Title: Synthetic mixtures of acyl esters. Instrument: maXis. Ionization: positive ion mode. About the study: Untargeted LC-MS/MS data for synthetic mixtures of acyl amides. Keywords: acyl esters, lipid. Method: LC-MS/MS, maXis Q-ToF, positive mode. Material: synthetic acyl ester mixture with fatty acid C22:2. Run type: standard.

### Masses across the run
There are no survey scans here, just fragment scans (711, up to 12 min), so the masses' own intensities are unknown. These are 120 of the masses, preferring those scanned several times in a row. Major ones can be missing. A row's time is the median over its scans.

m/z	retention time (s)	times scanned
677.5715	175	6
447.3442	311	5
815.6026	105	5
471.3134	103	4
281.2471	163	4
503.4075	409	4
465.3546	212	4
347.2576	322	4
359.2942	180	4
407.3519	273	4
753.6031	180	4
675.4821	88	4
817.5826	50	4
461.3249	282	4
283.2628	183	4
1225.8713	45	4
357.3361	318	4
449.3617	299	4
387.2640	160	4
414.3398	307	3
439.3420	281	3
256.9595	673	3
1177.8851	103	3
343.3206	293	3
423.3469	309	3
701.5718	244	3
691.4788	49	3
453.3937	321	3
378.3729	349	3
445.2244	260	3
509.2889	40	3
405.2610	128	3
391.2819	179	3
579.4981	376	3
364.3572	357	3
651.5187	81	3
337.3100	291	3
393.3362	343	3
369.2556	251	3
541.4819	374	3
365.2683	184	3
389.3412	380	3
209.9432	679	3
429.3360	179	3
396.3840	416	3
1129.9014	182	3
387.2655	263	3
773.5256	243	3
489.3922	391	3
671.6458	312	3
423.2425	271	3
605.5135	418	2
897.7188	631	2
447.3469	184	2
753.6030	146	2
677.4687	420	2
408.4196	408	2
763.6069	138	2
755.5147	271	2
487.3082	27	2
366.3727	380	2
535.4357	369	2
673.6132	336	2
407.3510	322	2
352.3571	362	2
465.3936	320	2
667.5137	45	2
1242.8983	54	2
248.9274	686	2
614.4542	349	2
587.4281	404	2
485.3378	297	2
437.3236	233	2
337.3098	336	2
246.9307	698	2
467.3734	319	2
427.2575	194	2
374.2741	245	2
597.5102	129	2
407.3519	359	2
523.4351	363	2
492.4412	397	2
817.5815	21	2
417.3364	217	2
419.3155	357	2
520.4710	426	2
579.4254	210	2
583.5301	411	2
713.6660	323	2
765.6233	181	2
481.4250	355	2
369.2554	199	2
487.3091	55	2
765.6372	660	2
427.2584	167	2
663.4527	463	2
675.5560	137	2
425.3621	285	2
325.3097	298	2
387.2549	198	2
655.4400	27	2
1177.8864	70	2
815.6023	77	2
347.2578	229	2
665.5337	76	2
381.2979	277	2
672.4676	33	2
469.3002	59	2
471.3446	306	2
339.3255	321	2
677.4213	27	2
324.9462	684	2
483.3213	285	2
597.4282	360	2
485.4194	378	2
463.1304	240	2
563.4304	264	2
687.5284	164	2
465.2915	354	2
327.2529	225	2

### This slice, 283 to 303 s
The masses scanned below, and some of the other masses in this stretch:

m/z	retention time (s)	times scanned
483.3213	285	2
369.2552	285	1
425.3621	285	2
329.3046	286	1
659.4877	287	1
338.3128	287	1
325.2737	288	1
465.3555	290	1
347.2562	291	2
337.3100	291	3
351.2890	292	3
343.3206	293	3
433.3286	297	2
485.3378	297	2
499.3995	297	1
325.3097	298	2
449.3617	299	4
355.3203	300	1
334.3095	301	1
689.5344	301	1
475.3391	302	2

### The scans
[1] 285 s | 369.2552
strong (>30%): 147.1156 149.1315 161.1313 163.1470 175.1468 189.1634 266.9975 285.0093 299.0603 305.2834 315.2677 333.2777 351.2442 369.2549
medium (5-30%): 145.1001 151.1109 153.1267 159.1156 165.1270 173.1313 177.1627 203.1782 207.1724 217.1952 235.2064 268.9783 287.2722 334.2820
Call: Precursor loses H2O to 351.2442. Small ions: 165.1270 C11H17O+.

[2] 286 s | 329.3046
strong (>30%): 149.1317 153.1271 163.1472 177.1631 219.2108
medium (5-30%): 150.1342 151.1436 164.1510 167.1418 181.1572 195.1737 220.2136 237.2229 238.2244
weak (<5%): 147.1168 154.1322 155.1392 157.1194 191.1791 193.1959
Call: Ion C20H41O3+, likely [M+H]+ of C20H40O3; structure open.
Assigned peaks: 167.1418: C11H19O+

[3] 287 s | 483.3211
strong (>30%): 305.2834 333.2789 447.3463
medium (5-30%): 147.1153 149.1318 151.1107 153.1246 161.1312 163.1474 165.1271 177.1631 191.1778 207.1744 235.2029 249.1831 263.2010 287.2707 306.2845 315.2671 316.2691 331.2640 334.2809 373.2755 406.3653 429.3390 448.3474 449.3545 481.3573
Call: Small ions: 165.1271 C11H17O+.

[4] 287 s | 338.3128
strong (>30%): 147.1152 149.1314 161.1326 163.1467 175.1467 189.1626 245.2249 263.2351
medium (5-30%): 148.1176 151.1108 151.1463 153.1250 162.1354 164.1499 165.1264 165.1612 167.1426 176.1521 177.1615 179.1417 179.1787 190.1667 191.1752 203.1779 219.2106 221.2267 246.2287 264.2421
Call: Tentative composition C22H41O2+. The selected precursor is its M+1 isotope peak.

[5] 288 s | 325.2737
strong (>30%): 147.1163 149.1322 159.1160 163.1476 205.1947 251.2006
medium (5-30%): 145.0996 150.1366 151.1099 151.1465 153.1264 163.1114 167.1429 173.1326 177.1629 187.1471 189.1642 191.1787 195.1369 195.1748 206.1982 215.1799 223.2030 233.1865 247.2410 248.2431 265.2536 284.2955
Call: Composition C20H37O3+; not identified further.
Assigned peaks: 159.1160: C12H15+ | 163.1114: C11H15O+ | 167.1429: C11H19O+ | 173.1326: C13H17+ | 191.1787: C14H23+ | 195.1369: C12H19O2+ | 195.1748: C13H23O+ | 205.1947: C15H25+ | 247.2410: C18H31+ (loss of C2H6O3) | 251.2006: C16H27O2+ (loss of C4H10O)

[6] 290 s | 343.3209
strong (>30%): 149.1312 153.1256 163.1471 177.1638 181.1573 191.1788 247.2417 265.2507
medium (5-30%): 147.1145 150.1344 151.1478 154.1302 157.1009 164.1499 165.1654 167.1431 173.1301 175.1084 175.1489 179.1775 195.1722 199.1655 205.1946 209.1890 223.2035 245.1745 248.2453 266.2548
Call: Tentative composition C21H43O3+. This ion alone may not settle the call.

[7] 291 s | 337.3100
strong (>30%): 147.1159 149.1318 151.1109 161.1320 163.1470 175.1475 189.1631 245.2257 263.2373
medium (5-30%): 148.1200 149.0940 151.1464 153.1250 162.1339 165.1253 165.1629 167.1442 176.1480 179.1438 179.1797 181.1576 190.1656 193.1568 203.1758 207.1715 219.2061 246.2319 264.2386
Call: Ion C22H41O2+, likely [M+H]+ of C22H40O2; structure open.
Assigned peaks: 165.1629: C12H21+ | 179.1797: C13H23+ | 181.1576: C12H21O+ | 263.2373: C18H31O+ (loss of C4H10O)

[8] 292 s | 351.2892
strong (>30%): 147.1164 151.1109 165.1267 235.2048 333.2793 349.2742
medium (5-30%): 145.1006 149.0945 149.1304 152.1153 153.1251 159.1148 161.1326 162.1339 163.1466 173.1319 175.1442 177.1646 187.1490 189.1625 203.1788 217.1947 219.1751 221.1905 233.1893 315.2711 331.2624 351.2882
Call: Composition C22H39O3+; not identified further.
Assigned peaks: 165.1267: C11H17O+ | 173.1319: C13H17+ | 189.1625: C14H21+ | 203.1788: C15H23+ | 217.1947: C16H25+ | 221.1905: C15H25O+ | 233.1893: C16H25O+ | 235.2048: C16H27O+ | 351.2882: precursor

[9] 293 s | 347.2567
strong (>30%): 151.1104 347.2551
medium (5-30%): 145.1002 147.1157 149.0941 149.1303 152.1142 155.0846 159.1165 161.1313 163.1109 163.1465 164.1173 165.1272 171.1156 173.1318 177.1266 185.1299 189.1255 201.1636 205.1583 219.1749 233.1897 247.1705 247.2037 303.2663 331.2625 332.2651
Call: Tentative composition C20H36NaO3+. This ion alone may not settle the call.
Assigned peaks: 149.0941: C8H14NaO+ | 159.1165: C12H15+ | 163.1109: C11H15O+ | 165.1272: C11H17O+ | 171.1156: C13H15+ | 173.1318: C13H17+ | 177.1266: C12H17O+ | 189.1255: C11H18NaO+ | 205.1583: C14H21O+ | 219.1749: C15H23O+ | 233.1897: C16H25O+ | 247.2037: C15H28NaO+ | 303.2663: C19H36NaO+ (loss of CO2) | 347.2551: precursor

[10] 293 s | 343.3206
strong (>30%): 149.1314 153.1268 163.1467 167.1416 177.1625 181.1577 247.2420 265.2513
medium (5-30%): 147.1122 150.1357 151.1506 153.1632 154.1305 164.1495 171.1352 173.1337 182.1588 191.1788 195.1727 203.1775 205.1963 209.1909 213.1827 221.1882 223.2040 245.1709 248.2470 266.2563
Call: Tentative composition C21H43O3+. This ion alone may not settle the call.
Assigned peaks: 153.1632: C11H21+ | 181.1577: C12H21O+ | 247.2420: C18H31+ | 265.2513: C18H33O+

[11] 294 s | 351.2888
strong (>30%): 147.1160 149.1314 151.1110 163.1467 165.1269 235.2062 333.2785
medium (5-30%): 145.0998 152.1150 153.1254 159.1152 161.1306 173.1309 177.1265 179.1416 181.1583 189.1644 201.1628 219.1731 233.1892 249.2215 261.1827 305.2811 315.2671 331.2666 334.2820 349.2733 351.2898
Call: Ion C22H39O3+, likely [M+H]+ of C22H38O3; structure open.
Assigned peaks: 165.1269: C11H17O+ | 177.1265: C12H17O+ | 181.1583: C12H21O+ | 189.1644: C14H21+ | 219.1731: C15H23O+ | 233.1892: C16H25O+ | 235.2062: C16H27O+ | 249.2215: C17H29O+ | 315.2671: C22H35O+ (loss of 2 H2O) | 351.2898: precursor

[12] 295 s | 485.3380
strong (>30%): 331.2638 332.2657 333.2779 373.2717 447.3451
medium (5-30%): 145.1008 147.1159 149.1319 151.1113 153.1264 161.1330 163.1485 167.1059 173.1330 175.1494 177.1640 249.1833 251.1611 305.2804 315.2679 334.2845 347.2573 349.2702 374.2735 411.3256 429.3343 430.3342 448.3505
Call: No confident match or formula.

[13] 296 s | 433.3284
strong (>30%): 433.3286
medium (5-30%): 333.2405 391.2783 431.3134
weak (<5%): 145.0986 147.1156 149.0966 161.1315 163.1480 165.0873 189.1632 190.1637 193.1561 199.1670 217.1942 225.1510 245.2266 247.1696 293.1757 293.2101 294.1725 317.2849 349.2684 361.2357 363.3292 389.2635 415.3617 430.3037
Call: Unassigned.

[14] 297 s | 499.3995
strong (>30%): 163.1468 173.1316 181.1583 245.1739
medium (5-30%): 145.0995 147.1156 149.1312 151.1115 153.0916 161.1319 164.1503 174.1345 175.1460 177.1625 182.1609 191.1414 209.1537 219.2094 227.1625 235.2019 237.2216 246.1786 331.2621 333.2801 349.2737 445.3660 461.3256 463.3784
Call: Ion C29H55O6+, likely [M+H]+ of C29H54O6; structure open.
Assigned peaks: 153.0916: C9H13O2+ | 173.1316: C13H17+ | 181.1583: C12H21O+ | 209.1537: C13H21O2+ | 219.2094: C16H27+ | 237.2216: C16H29O+ | 245.1739: C13H25O4+ | 445.3660: C29H49O3+ (loss of 3 H2O) | 463.3784: C29H51O4+ (loss of 2 H2O)

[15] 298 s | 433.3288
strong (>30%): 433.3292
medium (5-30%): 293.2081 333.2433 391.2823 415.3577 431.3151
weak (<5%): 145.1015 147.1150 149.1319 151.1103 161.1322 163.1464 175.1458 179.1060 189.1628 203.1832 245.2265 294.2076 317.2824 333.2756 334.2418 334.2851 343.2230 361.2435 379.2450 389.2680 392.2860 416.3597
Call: Precursor loses C3H6 to 391.2823.

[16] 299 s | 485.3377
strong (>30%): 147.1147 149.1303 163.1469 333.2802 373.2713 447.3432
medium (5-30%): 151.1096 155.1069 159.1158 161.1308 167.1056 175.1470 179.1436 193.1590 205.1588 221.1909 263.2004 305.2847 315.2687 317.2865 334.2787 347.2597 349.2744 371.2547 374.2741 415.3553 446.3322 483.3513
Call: Small ions: 159.1158 C12H15+, 155.1069 C9H15O2+.

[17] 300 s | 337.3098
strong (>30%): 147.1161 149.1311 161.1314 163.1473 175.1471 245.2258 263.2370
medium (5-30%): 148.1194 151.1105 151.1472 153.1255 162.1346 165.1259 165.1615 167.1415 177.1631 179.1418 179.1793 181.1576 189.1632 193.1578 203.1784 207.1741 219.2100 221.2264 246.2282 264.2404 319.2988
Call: Ion C22H41O2+, likely [M+H]+ of C22H40O2; structure open.
Assigned peaks: 151.1472: C11H19+ | 179.1418: C12H19O+ | 179.1793: C13H23+ | 181.1576: C12H21O+ | 193.1578: C13H21O+ | 207.1741: C14H23O+ | 219.2100: C16H27+ | 221.2264: C16H29+ | 263.2370: C18H31O+ (loss of C4H10O) | 319.2988: C22H39O+ (loss of H2O)

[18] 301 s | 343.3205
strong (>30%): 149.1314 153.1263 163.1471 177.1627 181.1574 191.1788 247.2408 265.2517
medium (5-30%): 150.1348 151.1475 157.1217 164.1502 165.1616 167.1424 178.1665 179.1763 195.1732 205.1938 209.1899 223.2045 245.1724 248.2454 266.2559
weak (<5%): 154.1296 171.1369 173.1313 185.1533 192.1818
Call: Ion C21H43O3+, likely [M+H]+ of C21H42O3; structure open.
Assigned peaks: 151.1475: C11H19+ | 157.1217: C9H17O2+ | 167.1424: C11H19O+ | 171.1369: C10H19O2+ | 181.1574: C12H21O+ | 185.1533: C11H21O2+ | 247.2408: C18H31+ | 265.2517: C18H33O+

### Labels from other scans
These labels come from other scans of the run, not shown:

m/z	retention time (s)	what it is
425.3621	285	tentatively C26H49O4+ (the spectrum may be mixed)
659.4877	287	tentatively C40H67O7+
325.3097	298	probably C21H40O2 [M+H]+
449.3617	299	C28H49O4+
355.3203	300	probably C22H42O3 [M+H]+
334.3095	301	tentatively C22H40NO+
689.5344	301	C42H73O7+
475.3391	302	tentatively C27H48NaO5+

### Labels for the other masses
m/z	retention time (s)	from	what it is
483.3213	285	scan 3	unlabelled
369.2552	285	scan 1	unlabelled
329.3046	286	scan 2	probably C20H40O3 [M+H]+
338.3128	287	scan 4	perhaps an isotope peak of C22H41O2+
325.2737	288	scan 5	C20H37O3+
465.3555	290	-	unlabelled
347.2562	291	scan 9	tentatively C20H36NaO3+
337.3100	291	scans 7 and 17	probably C22H40O2 [M+H]+
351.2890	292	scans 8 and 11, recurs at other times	probably C22H38O3 [M+H]+ (perhaps background, or a peak's tail)
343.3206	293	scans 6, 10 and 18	probably C21H42O3 [M+H]+
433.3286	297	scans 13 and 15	unlabelled
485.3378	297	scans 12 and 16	unlabelled
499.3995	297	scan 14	probably C29H54O6 [M+H]+